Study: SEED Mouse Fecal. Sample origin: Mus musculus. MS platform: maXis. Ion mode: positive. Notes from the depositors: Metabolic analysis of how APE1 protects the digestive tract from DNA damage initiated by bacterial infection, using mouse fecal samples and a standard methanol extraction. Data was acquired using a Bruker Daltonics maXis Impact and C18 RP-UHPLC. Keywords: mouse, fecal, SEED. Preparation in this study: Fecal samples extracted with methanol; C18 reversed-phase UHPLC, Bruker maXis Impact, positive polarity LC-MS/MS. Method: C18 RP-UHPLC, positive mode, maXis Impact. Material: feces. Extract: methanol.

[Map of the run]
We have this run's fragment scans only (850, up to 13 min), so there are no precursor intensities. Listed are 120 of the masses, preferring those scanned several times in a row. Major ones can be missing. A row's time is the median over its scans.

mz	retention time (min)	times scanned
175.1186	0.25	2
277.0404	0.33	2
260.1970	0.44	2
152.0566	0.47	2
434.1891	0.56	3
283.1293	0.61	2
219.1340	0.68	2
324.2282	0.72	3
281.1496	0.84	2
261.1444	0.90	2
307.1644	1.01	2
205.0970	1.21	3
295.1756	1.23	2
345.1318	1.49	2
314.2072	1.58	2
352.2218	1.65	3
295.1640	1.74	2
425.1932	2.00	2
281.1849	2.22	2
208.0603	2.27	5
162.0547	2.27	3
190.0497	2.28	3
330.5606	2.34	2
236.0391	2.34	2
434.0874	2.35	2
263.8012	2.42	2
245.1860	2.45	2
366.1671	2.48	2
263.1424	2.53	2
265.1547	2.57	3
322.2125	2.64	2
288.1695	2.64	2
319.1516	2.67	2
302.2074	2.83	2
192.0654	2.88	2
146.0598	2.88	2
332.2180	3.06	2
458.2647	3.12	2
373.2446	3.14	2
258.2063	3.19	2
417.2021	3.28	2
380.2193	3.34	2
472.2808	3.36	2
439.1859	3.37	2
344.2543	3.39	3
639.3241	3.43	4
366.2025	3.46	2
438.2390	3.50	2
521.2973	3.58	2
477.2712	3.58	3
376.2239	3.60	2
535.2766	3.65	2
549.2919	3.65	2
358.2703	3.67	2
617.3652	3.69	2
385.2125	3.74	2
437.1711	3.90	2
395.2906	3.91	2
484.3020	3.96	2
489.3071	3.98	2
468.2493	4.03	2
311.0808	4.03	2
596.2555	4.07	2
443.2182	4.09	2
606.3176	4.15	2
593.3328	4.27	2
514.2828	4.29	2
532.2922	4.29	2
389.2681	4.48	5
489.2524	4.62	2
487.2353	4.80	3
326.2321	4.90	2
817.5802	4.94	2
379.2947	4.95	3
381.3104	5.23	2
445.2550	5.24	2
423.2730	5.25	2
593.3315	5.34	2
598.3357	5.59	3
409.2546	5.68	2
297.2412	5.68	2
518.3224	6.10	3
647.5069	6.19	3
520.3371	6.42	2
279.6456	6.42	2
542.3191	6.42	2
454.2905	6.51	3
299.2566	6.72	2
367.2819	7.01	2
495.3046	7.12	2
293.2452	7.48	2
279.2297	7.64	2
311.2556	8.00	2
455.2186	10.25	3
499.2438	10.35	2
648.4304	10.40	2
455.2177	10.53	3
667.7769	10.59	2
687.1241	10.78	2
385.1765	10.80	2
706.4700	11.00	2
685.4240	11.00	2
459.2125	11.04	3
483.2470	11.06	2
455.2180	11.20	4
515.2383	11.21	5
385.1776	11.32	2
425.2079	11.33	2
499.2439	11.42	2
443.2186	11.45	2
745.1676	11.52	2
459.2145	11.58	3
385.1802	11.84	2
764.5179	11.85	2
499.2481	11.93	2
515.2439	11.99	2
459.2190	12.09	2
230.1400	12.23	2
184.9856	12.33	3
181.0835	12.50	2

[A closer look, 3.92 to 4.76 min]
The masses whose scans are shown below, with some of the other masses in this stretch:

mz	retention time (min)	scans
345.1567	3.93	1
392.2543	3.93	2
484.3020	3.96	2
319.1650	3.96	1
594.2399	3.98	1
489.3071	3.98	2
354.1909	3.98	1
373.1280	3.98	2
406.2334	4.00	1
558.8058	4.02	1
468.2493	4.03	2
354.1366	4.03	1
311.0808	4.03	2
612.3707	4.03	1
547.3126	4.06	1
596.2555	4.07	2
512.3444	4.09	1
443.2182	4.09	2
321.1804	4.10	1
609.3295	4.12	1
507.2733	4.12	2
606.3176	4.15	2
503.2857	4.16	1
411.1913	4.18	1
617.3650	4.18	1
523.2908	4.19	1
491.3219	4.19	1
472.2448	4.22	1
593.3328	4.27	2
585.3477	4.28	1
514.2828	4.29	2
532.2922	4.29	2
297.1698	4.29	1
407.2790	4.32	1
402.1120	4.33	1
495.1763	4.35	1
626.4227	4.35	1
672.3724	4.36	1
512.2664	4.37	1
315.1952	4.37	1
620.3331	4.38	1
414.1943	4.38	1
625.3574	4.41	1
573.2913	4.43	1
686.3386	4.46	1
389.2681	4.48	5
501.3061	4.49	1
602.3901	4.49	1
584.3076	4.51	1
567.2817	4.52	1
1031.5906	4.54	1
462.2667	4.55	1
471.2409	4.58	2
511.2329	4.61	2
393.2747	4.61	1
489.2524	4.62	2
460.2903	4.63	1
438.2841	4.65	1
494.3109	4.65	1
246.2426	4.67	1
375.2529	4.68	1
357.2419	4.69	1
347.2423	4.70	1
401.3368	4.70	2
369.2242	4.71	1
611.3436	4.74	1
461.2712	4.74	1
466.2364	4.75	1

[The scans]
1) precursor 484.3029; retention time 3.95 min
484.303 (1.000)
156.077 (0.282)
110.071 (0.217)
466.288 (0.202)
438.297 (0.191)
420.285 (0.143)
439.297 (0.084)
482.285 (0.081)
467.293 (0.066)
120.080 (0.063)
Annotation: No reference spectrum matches. Formula candidates: C24H42N3O7+, score 0.16. Mass differences fit CH2O2 to 438.297, CH2O2 + H2O to 420.285.

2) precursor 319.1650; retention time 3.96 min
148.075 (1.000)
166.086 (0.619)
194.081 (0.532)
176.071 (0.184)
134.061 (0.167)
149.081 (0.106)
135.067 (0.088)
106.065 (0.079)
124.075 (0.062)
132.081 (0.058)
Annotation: Ion C17H23N2O4+, likely [M+H]+ of C17H22N2O4; structure open. Confidence 0.88.
Peak formulas, by exact mass:
  106.065 C7H8N+
  124.075 C7H10NO+
  132.081 C9H10N+
  134.061 C8H8NO+
  148.075 C9H10NO+
  166.086 C9H12NO2+
  176.071 C10H10NO2+
  194.081 C10H12NO3+

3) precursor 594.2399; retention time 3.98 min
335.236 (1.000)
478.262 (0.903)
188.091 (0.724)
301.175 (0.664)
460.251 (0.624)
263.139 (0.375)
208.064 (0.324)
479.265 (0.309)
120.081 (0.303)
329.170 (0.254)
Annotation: Ion C26H44NO10S2+, likely [M+H]+ of C26H43NO10S2; structure open. Confidence 0.81. Class: Steroids and steroid derivatives.
Peak formulas, by exact mass:
  188.091 C8H14NO4+
  208.064 C7H14NO4S+
Structure candidates for C26H43NO10S2 [M+H]+, most likely first:
  CC(CCC(=O)NCCS(=O)(=O)O)C1CCC2C3C(=O)CC4CC(OS(=O)(=O)O)CCC4(C)C3CC(O)C12C (in silico): 4%
  CC(CCC(=O)NCCS(=O)(=O)O)C1CCC2C3C(OS(=O)(=O)O)CC4CC(=O)CCC4(C)C3CC(O)C12C (in silico): 3%
  CC(CCC(=O)NCCS(=O)(=O)O)C1CCC2C3C(O)CC4CC(=O)CCC4(C)C3CC(OS(=O)(=O)O)C12C (in silico): 3%
  not listed: 90%

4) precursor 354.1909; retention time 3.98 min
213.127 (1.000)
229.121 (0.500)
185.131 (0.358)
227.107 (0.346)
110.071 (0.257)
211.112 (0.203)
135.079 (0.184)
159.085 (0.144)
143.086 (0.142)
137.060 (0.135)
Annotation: Composition C18H28NO6+; not identified further. Confidence 0.96. Class: Carboxylic acids and derivatives. This scan alone may not settle the call.
Peak formulas, by exact mass:
  135.079 C9H11O+
  137.060 C8H9O2+
  143.086 C11H11+
  185.131 C14H17+
  211.112 C15H15O+
  213.127 C15H17O+
  227.107 C15H15O2+
  229.121 C15H17O2+

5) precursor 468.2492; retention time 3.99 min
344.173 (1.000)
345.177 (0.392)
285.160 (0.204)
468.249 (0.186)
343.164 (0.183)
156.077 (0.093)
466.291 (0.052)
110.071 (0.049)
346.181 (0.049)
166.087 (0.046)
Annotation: Tentative composition C26H34N3O5+. The call may need more than this one scan. Confidence 0.66.
Peak formulas, by exact mass:
  110.071 C5H8N3+
  156.077 C6H10N3O2+
  166.087 C9H12NO2+
  343.164 C19H23N2O4+
  468.249 C26H34N3O5+ precursor

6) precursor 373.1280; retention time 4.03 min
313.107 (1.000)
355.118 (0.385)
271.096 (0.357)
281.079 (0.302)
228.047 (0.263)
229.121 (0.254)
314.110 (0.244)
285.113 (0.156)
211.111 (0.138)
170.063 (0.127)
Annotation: Tentative composition C20H21O7+. Confidence 0.53.
Peak formulas, by exact mass:
  211.111 C15H15O+
  229.121 C15H17O2+
  271.096 C16H15O4+
  281.079 C17H13O4+ loss of C3H8O3
  285.113 C17H17O4+ loss of C3H4O3
  313.107 C18H17O5+ loss of C2H4O2
  355.118 C20H19O6+ loss of H2O

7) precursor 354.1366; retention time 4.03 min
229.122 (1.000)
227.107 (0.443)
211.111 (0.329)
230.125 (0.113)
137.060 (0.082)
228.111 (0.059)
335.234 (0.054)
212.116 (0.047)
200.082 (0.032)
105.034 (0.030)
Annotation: Tentative composition C17H24NO5S+. Confidence 0.57.
Peak formulas, by exact mass:
  137.060 C8H9O2+
  211.111 C15H15O+
  227.107 C15H15O2+
  229.122 C15H17O2+

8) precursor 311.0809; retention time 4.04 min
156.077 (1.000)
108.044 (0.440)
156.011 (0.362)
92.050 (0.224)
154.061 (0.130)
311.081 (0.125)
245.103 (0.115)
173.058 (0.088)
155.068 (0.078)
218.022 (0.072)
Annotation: Likely Sulfadimethoxine, COc1cc(NS(=O)(=O)c2ccc(N)cc2)nc(OC)n1 (C12H14N4O4S, [M+H]+). Confidence 0.79. Class: Benzene and substituted derivatives.
Peak formulas, by exact mass:
  92.050 C6H6N+ from *c1ccc(N)cc1
  108.044 C6H6NO+
  154.061 C6H8N3O2+ from *Nc1cc(OC)nc(OC)n1
  156.011 C6H6NO2S+ from *S(=O)(=O)c1ccc(N)cc1
  156.077 C6H10N3O2+ from *Nc1cc(OC)nc(OC)n1
  218.022 C6H8N3O4S+ from *S(=O)(=O)Nc1cc(OC)nc(OC)n1
  245.103 C12H13N4O2+ loss of H2O2S
  311.081 C12H15N4O4S+ precursor
Structure candidates for C12H14N4O4S [M+H]+, most likely first:
  Sulfadimethoxine, COc1cc(NS(=O)(=O)c2ccc(N)cc2)nc(OC)n1: 79%
  sulphamoprine, COc1cc(OC)nc(NS(=O)(=O)c2ccc(N)cc2)n1: 9%
  Sulfadoxine, COc1ncnc(NS(=O)(=O)c2ccc(N)cc2)c1OC: 5%
  not listed: 7%

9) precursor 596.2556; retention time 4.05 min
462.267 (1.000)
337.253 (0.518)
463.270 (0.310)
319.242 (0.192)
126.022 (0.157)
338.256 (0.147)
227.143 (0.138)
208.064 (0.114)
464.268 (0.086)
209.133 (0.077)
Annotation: [M+H]+ of C26H45NO10S2; a weak lead is 3-Sulfocholyltaurine, CC(CCC(=O)NCCS(=O)(=O)O)C1CCC2C3C(O)CC4CC(OS(=O)(=O)O)CCC4(C)C3CC(O)C12C or something close to it. Confidence 0.53.
Peak formulas, by exact mass:
  126.022 C2H8NO3S+
  208.064 C7H14NO4S+
  209.133 C16H17+
  227.143 C16H19O+
  464.268 C22H42NO7S+
Structure candidates for C26H45NO10S2 [M+H]+, most likely first:
  3-Sulfocholyltaurine, CC(CCC(=O)NCCS(=O)(=O)O)C1CCC2C3C(O)CC4CC(OS(=O)(=O)O)CCC4(C)C3CC(O)C12C: 40%
  CC(CCC(=O)NCCS(=O)(=O)O)C1CCC2C3C(OS(=O)(=O)O)CC4CC(O)CCC4(C)C3CC(O)C12C: 13%
  CC(CCC(=O)NCCS(=O)(=O)O)C1CCC2C3C(OS(=O)(=O)O)C(O)C4CC(O)CCC4(C)C3CCC12C: 6%
  not listed: 41%

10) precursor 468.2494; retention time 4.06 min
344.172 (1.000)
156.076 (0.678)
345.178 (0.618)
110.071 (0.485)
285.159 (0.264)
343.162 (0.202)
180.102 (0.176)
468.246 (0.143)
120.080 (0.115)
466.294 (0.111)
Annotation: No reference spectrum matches. Formula candidates: C26H34N3O5+, score 0.15.

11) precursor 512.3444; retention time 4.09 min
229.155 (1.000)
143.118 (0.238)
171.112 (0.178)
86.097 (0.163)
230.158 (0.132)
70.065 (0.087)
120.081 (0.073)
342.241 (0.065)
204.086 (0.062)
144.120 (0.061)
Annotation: Ion C25H46N5O6+, likely [M+H]+ of C25H45N5O6; structure open. Confidence 0.96.
Peak formulas, by exact mass:
  70.065 C4H8N+
  86.097 C5H12N+
  143.118 C7H15N2O+
  171.112 C8H15N2O2+
  229.155 C11H21N2O3+

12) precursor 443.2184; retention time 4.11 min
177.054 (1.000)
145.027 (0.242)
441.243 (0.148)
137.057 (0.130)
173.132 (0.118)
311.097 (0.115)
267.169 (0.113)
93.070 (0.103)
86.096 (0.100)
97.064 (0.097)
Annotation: Tentative composition C24H31N2O6+. This scan alone may not settle the call. Confidence 0.73.
Peak formulas, by exact mass:
  86.096 C5H12N+
  93.070 C7H9+
  97.064 C6H9O+
  145.027 C9H5O2+
  173.132 C13H17+
  177.054 C10H9O3+
  267.169 C14H23N2O3+

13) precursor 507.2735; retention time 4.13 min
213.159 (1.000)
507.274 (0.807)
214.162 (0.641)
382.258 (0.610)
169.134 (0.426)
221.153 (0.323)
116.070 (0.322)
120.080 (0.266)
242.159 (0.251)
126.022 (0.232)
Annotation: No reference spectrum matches. Formula: undetermined. By mass alone: 116.070 C5H10NO2+.

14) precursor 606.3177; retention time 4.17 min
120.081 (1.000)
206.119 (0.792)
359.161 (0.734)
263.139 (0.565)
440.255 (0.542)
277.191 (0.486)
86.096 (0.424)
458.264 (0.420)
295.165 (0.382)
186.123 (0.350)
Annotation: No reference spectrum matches. Formula: undetermined. By mass alone: 86.096 C5H12N+.

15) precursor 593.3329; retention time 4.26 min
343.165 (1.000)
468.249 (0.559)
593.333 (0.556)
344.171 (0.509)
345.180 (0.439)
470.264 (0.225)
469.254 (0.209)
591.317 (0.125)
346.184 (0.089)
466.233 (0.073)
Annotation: Ion C33H45N4O6+, likely [M+H]+ of C33H44N4O6; structure open. Confidence 0.88.
Peak formulas, by exact mass:
  345.180 C19H25N2O4+
  593.333 C33H45N4O6+ precursor
Structure candidates for C33H44N4O6 [M+H]+, most likely first:
  CCC1=C(C)C(=O)NC1CC1=NC(=Cc2[nH]c(CC3NC(=O)C(CC)C3C)c(C)c2CCC(=O)O)C(CCC(=O)O)=C1C (in silico): 12%
  CCC=C(C)C(Cc1[nH]c(C=C2N=C(CC3NC(=O)C(C)=C3CC)C(C)=C2CCC(=O)O)c(CCC(=O)O)c1C)NC=O: 4%
  not listed: 84%

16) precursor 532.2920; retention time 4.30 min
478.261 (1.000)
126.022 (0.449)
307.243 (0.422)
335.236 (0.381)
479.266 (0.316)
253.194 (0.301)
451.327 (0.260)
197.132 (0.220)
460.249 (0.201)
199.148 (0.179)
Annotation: Ion C26H46NO8S+, likely [M+H]+ of C26H45NO8S; structure open. Confidence 0.89. Class: Steroids and steroid derivatives.
Peak formulas, by exact mass:
  126.022 C2H8NO3S+
  197.132 C15H17+
  199.148 C15H19+
  253.194 C19H25+
  460.249 C26H38NO4S+
  478.261 C26H40NO5S+ loss of 3 H2O
Structure candidates for C26H45NO8S [M+H]+, most likely first:
  CC(CC(O)C(=O)NCCS(=O)(=O)O)C1CCC2C3C(O)CC4CC(O)CCC4(C)C3CC(O)C12C: 45%
  CC(CC(O)C(=O)NCCS(=O)(=O)O)C1CC(O)C2C3C(O)CC4CC(O)CCC4(C)C3CCC12C: 7%
  not listed: 48%

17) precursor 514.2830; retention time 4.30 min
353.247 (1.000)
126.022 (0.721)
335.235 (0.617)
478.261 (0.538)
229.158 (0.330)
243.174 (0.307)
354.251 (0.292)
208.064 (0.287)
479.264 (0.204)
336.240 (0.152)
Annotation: Appears at about the same time as scan 16, and the two masses fit one molecule, C26H45NO8S, as [M+H]+ there and [M+H-H2O]+ here. From this scan alone: Tentatively 7-oxo-taurodeoxycholate, CC(CCC(=O)NCCS(=O)(=O)O)C1CCC2C3C(=O)CC4CC(O)CCC4(C)C3CC(O)C12C (C26H43NO7S, [M+H]+). Confidence 0.62. Class: Steroids and steroid derivatives.
Peak formulas, by exact mass:
  126.022 C2H8NO3S+
  208.064 C7H14NO4S+
  229.158 C16H21O+
  243.174 C17H23O+
  335.235 C24H31O+
  478.261 C26H40NO5S+ loss of 2 H2O
Structure candidates for C26H43NO7S [M+H]+, most likely first:
  7-oxo-taurodeoxycholate, CC(CCC(=O)NCCS(=O)(=O)O)C1CCC2C3C(=O)CC4CC(O)CCC4(C)C3CC(O)C12C: 62%
  not listed: 38%

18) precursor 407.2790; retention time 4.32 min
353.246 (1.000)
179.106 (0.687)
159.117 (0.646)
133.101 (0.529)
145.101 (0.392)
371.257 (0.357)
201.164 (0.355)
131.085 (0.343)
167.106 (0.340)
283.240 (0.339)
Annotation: Ion C24H39O5+, likely [M+H]+ of C24H38O5; structure open. Confidence 0.97. Class: Steroids and steroid derivatives.
Peak formulas, by exact mass:
  131.085 C10H11+
  133.101 C10H13+
  145.101 C11H13+
  159.117 C12H15+
  167.106 C10H15O2+
  179.106 C11H15O2+
  201.164 C15H21+
  283.240 C21H31+
  353.246 C24H33O2+ loss of 3 H2O
  371.257 C24H35O3+ loss of 2 H2O

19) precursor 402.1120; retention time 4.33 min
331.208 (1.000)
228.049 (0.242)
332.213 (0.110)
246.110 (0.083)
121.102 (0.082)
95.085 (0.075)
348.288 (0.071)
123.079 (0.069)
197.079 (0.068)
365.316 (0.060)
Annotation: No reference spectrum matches. Formula: undetermined. By mass alone: 121.102 C9H13+.

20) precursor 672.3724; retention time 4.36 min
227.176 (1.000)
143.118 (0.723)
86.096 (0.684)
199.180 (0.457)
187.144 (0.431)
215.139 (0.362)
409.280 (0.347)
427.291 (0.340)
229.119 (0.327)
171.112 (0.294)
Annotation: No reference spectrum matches. Formula: undetermined. By mass alone: 86.096 C5H12N+.

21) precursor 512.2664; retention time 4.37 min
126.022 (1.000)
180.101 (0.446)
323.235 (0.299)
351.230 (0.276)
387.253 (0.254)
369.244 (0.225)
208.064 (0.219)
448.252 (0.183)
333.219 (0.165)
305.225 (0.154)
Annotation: Ion C26H42NO7S+, likely [M+H]+ of C26H41NO7S; structure open. Confidence 0.81.
Peak formulas, by exact mass:
  126.022 C2H8NO3S+
  180.101 C10H14NO2+
  208.064 C7H14NO4S+
  305.225 C23H29+
  323.235 C23H31O+
  333.219 C24H29O+
  351.230 C24H31O2+
  448.252 C25H38NO4S+ loss of CH2O2 + H2O

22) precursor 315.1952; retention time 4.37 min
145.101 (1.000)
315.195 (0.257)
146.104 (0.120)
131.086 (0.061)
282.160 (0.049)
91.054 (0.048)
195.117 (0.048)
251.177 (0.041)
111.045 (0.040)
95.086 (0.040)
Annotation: Composition C20H27O3+; not identified further. Confidence 1.00.
Peak formulas, by exact mass:
  91.054 C7H7+
  95.086 C7H11+
  111.045 C6H7O2+
  131.086 C10H11+
  145.101 C11H13+
  195.117 C15H15+
  251.177 C19H23+ loss of CH2O2 + H2O
  315.195 C20H27O3+ precursor

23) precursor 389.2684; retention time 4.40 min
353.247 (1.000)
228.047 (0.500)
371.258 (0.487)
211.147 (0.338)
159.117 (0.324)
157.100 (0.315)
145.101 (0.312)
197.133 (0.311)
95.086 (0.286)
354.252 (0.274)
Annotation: Ion C24H37O4+, likely [M+H-2H2O]+ of C24H40O6; structure open. Confidence 0.81. Class: Steroids and steroid derivatives.
Peak formulas, by exact mass:
  95.086 C7H11+
  145.101 C11H13+
  157.100 C12H13+
  159.117 C12H15+
  197.133 C15H17+
  211.147 C16H19+
  353.247 C24H33O2+ loss of 2 H2O
  371.258 C24H35O3+ loss of H2O
Structure candidates, most likely first:
  3beta,7alpha,12alpha-Trihydroxychol-5-en-24-oic Acid, CC(CCC(=O)O)C1CCC2C3C(O)C=C4CC(O)CCC4(C)C3CC(O)C12C as [M+H-H2O]+: 11%
  CC(CCC(=O)O)C1CCC2C3C(O)C(O)C4CC(O)CCC4(C)C3CC(O)C12C as [M+H-2H2O]+: 5%
  CC(CCC(=O)O)C1CCC2C3C(=O)C(O)C4CC(O)CCC4(C)C3CCC12C as [M+H-H2O]+: 4%
  not listed: 80%

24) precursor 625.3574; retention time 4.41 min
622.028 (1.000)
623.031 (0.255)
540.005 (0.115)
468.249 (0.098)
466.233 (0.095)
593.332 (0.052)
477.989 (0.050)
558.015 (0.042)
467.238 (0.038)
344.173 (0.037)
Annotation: Tentative composition C40H49O6+. Another ion of the same compound would help confirm this. Much of the strong signal is not assigned to this ion.

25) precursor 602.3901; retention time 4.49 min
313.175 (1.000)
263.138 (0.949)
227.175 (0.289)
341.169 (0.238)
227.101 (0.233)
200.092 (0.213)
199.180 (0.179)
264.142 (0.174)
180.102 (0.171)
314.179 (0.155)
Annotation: Ion C32H52N5O6+, likely [M+H]+ of C32H51N5O6; structure open. Confidence 0.94. Class: Polypeptides.
Peak formulas, by exact mass:
  180.102 C10H14NO2+
  199.180 C11H23N2O+
  227.101 C10H15N2O4+
  227.175 C12H23N2O2+
  263.138 C14H19N2O3+
  313.175 C15H25N2O5+
  341.169 C16H25N2O6+

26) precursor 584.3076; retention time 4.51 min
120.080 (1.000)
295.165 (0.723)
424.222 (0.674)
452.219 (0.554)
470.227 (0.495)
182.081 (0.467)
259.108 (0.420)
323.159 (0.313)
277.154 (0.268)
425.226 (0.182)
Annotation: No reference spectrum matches. Formula: undetermined.

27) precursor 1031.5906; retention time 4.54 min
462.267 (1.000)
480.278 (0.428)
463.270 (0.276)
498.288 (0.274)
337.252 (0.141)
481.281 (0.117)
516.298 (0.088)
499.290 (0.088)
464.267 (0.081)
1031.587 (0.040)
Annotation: Composition C52H91N2O14S2+; not identified further. Confidence 1.00. Class: Steroids and steroid derivatives.

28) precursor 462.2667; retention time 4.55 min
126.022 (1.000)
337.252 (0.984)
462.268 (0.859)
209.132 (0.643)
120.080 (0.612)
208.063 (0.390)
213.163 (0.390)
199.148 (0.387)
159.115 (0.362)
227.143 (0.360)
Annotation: Tentative composition C26H40NO4S+. Confidence 0.64.
Peak formulas, by exact mass:
  126.022 C2H8NO3S+
  159.115 C12H15+
  199.148 C15H19+
  208.063 C7H14NO4S+
  209.132 C16H17+
  213.163 C16H21+
  227.143 C16H19O+
  462.268 C26H40NO4S+ precursor

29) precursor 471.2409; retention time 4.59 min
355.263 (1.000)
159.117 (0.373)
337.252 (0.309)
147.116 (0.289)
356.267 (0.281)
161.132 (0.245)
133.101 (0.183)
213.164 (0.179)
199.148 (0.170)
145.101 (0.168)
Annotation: Tentative composition C24H39O7S+. Confidence 0.74. Class: Steroids and steroid derivatives.
Peak formulas, by exact mass:
  133.101 C10H13+
  145.101 C11H13+
  147.116 C11H15+
  159.117 C12H15+
  161.132 C12H17+
  199.148 C15H19+
  213.164 C16H21+
  337.252 C21H37OS+
  355.263 C21H39O2S+

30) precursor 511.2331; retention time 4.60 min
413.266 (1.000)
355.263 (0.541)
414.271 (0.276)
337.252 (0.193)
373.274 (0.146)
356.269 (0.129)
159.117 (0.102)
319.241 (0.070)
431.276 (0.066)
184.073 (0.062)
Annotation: Ion C24H40NaO8S+, likely [M+Na]+ of C24H40O8S; structure open.

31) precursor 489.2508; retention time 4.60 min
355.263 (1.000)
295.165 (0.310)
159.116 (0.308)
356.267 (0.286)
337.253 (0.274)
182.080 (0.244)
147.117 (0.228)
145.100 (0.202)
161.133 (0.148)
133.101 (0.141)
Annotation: Comes out with scan 30, and the two masses fit one molecule, C24H40O8S, as [M+Na]+ there and [M+H]+ here. [M+H]+ of C24H40O8S; a weak lead is CC(CCC(=O)O)C1CCC2C3C(OS(=O)(=O)O)C(O)C4CC(O)CCC4(C)C3CCC12C or something close to it. Confidence 0.51. Class: Steroids and steroid derivatives.
Peak formulas, by exact mass:
  133.101 C10H13+
  145.100 C11H13+
  147.117 C11H15+
  159.116 C12H15+
  161.133 C12H17+
  337.253 C21H37OS+
  355.263 C21H39O2S+
Structure candidates for C24H40O8S [M+H]+, most likely first:
  CC(CCC(=O)O)C1CCC2C3C(OS(=O)(=O)O)C(O)C4CC(O)CCC4(C)C3CCC12C: 36%
  CC(CCC(=O)O)C1CCC2C3C(O)C(O)C4CC(OS(=O)(=O)O)CCC4(C)C3CCC12C: 13%
  CC(CCC(=O)O)C1CCC2C3C(O)C(OS(=O)(=O)O)C4CC(O)CCC4(C)C3CCC12C (in silico): 3%
  not listed: 48%

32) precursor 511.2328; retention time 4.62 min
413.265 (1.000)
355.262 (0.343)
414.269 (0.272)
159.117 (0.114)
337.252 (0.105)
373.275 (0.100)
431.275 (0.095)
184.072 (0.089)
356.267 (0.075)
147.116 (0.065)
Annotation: Elutes with scan 31, and the two masses fit one molecule, C24H40O8S, as [M+H]+ there and [M+Na]+ here. That would make the ion C24H40NaO8S+.
Peak formulas, by exact mass:
  147.116 C11H15+
  159.117 C12H15+
  413.265 C24H38NaO4+ loss of H2O4S
  431.275 C24H40NaO5+ loss of SO3
Structure candidates for C24H40O8S [M+Na]+, most likely first:
  CC(CCC(=O)O)C1CCC2C3C(OS(=O)(=O)O)C(O)C4CC(O)CCC4(C)C3CCC12C: 10%
  CC(CCC(=O)O)C1CCC2C3C(O)C(O)C4CC(OS(=O)(=O)O)CCC4(C)C3CCC12C: 8%
  not listed: 82%

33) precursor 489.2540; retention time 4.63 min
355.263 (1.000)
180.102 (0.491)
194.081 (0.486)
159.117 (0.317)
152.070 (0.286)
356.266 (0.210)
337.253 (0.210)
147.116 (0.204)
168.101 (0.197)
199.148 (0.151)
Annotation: Comes out with scan 30, and the two masses fit one molecule, C24H40O8S, as [M+Na]+ there and [M+H]+ here. That would make the ion C24H41O8S+.
Peak formulas, by exact mass:
  147.116 C11H15+
  159.117 C12H15+
  199.148 C15H19+
  337.253 C21H37OS+
  355.263 C21H39O2S+

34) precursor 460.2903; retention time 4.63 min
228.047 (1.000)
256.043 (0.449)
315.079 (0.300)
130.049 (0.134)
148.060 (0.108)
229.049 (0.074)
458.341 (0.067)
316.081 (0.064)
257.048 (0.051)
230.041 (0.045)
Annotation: Tentative composition C23H42NO8+. This scan alone may not settle the call. Confidence 0.72.
Peak formulas, by exact mass:
  130.049 C5H8NO3+
  148.060 C5H10NO4+
  228.047 C9H10NO6+

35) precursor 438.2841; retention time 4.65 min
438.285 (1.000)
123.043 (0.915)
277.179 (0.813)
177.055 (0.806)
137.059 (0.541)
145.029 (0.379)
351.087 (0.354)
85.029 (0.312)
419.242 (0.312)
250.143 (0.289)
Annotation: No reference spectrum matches. Formula candidates: C24H40NO6+, score 0.30. By mass alone: 85.029 C4H5O2+.

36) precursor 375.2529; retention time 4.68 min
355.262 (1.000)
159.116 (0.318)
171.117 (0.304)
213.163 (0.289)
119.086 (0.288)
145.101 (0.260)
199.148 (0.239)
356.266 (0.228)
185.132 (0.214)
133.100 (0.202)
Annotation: Composition C23H35O4+; not identified further. Confidence 0.97. Class: Steroids and steroid derivatives.
Peak formulas, by exact mass:
  119.086 C9H11+
  133.100 C10H13+
  145.101 C11H13+
  159.116 C12H15+
  171.117 C13H15+
  185.132 C14H17+
  199.148 C15H19+
  213.163 C16H21+
Structure candidates, most likely first:
  CC(CC(=O)O)C1C(O)CC2C3C(O)CC4CC(O)CCC4(C)C3CC(O)C21C as [M+H-2H2O]+ (in silico): 8%
  CC(CC(=O)O)C1CCC2C3C(O)CC4CC(=O)CCC4(C)C3CC(O)C12C as [M+H-H2O]+: 7%
  CC(CC(=O)O)C1CCC2C3C(O)CC4CC(O)CC(O)C4(C)C3CC(O)C12C as [M+H-2H2O]+ (in silico): 6%
  not listed: 79%

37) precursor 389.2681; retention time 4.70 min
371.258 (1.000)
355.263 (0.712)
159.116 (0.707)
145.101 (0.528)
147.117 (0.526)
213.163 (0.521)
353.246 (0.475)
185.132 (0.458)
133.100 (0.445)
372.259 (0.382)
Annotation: [M+H-2H2O]+ of C24H40O6; a weak lead is 2b-Hydroxycholate, CC(CCC(=O)O)C1CCC2C3C(O)CC4CC(O)C(O)CC4(C)C3CC(O)C12C or something close to it. Confidence 0.66. Class: Steroids and steroid derivatives.
Peak formulas, by exact mass:
  133.100 C10H13+
  145.101 C11H13+
  147.117 C11H15+
  159.116 C12H15+
  185.132 C14H17+
  213.163 C16H21+
  353.246 C24H33O2+ loss of 2 H2O
  371.258 C24H35O3+ loss of H2O

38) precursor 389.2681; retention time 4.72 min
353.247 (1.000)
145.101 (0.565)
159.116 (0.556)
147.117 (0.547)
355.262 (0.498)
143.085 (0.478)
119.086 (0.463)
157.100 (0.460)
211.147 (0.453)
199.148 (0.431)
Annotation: Composition C24H37O4+; not identified further. Confidence 1.00. Class: Steroids and steroid derivatives.
Peak formulas, by exact mass:
  119.086 C9H11+
  143.085 C11H11+
  145.101 C11H13+
  147.117 C11H15+
  157.100 C12H13+
  159.116 C12H15+
  199.148 C15H19+
  211.147 C16H19+
  353.247 C24H33O2+ loss of 2 H2O
Structure candidates, most likely first:
  3,12-Diketocholanic acid, CC(CCC(=O)O)C1CCC2C3CCC4CC(=O)CCC4(C)C3CC(=O)C12C as [M+H]+: 27%
  CC(CCC(=O)O)C1CCC2C3C(=O)C(O)C4CC(O)CCC4(C)C3CCC12C as [M+H-H2O]+: 6%
  7-Ketodeoxycholic acid, CC(CCC(=O)O)C1CCC2C3C(=O)CC4CC(O)CCC4(C)C3CC(O)C12C as [M+H-H2O]+: 4%
  3,7-Diketocholanic acid, CC(CCC(=O)O)C1CCC2C3C(=O)CC4CC(=O)CCC4(C)C3CCC12C as [M+H]+: 3%
  CC(CCC(=O)O)C1CCC2C3C(=O)CC4CC(O)CCC4(C)C3C(O)CC12C as [M+H-H2O]+: 3%
  not listed: 57%

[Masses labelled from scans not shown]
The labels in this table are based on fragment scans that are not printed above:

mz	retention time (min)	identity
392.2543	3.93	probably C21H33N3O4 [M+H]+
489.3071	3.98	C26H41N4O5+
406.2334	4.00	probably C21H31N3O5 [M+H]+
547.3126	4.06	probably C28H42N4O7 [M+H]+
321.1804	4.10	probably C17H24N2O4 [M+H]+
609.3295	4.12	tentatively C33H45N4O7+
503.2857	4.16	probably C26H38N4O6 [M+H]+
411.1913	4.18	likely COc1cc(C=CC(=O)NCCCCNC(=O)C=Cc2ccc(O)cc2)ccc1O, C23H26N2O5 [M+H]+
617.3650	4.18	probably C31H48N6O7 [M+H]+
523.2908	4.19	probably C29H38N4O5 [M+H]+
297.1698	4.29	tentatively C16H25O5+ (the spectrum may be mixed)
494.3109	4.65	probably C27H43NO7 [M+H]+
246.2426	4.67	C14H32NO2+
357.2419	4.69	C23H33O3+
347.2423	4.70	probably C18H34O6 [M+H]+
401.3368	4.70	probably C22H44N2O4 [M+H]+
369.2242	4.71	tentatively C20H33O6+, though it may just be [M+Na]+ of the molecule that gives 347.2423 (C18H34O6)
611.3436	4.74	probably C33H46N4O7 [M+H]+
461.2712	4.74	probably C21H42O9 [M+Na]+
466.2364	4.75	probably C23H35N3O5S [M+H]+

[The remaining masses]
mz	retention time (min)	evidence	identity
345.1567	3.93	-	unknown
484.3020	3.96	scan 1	unknown
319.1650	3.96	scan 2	probably C17H22N2O4 [M+H]+
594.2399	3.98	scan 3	probably C26H43NO10S2 [M+H]+
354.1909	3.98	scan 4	probably C18H28NO6+
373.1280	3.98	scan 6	tentatively C20H21O7+
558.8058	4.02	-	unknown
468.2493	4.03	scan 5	tentatively C26H34N3O5+
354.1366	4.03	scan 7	tentatively C17H24NO5S+
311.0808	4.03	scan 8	likely Sulfadimethoxine, C12H14N4O4S [M+H]+, often an added standard
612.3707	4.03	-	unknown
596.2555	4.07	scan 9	tentatively 3-Sulfocholyltaurine or an isomer, C26H45NO10S2 [M+H]+
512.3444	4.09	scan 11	probably C25H45N5O6 [M+H]+
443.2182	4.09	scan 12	tentatively C24H31N2O6+
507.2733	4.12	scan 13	unknown
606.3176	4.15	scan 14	unknown
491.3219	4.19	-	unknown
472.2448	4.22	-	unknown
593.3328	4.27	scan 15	probably C33H44N4O6 [M+H]+
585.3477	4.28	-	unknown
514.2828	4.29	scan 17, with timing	tentatively 7-oxo-taurodeoxycholate, C26H43NO7S [M+H]+, though it may just be [M+H-H2O]+ of the molecule that gives 532.2922 (C26H45NO8S)
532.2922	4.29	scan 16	probably C26H45NO8S [M+H]+
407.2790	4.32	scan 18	probably C24H38O5 [M+H]+
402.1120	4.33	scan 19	unknown
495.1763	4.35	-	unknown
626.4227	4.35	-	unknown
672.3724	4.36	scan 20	unknown
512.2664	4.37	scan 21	probably C26H41NO7S [M+H]+
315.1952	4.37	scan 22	C20H27O3+
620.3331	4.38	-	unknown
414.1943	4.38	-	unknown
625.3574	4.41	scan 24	tentatively C40H49O6+ (the spectrum may be mixed)
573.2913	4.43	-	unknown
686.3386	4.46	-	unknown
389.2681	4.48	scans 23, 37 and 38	tentatively 2b-Hydroxycholate or an isomer, C24H40O6 [M+H-2H2O]+
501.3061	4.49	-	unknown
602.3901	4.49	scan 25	probably C32H51N5O6 [M+H]+
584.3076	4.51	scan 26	unknown
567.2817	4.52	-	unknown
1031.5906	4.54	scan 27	C52H91N2O14S2+
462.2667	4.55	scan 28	tentatively C26H40NO4S+
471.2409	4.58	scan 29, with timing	probably [M+H-H2O]+ of the molecule that gives 489.2524 (C24H40O8S)
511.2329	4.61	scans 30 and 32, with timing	probably [M+Na]+ of the molecule that gives 489.2524 (C24H40O8S)
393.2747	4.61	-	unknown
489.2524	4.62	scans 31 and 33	tentatively CC(CCC(=O)O)C1CCC2C3C(OS(=O)(=O)O)C(O)C4CC(O)CCC4(C)C3CCC12C or an isomer, C24H40O8S [M+H]+
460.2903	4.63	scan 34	tentatively C23H42NO8+
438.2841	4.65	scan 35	unknown
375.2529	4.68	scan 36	C23H35O4+

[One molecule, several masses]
- At 4.62 min, 3 masses probably come from one molecule, tentatively CC(CCC(=O)O)C1CCC2C3C(OS(=O)(=O)O)C(O)C4CC(O)CCC4(C)C3CCC12C or an isomer (C24H40O8S): 489.2524 [M+H]+, 511.2329 [M+Na]+ and 471.2409 [M+H-H2O]+.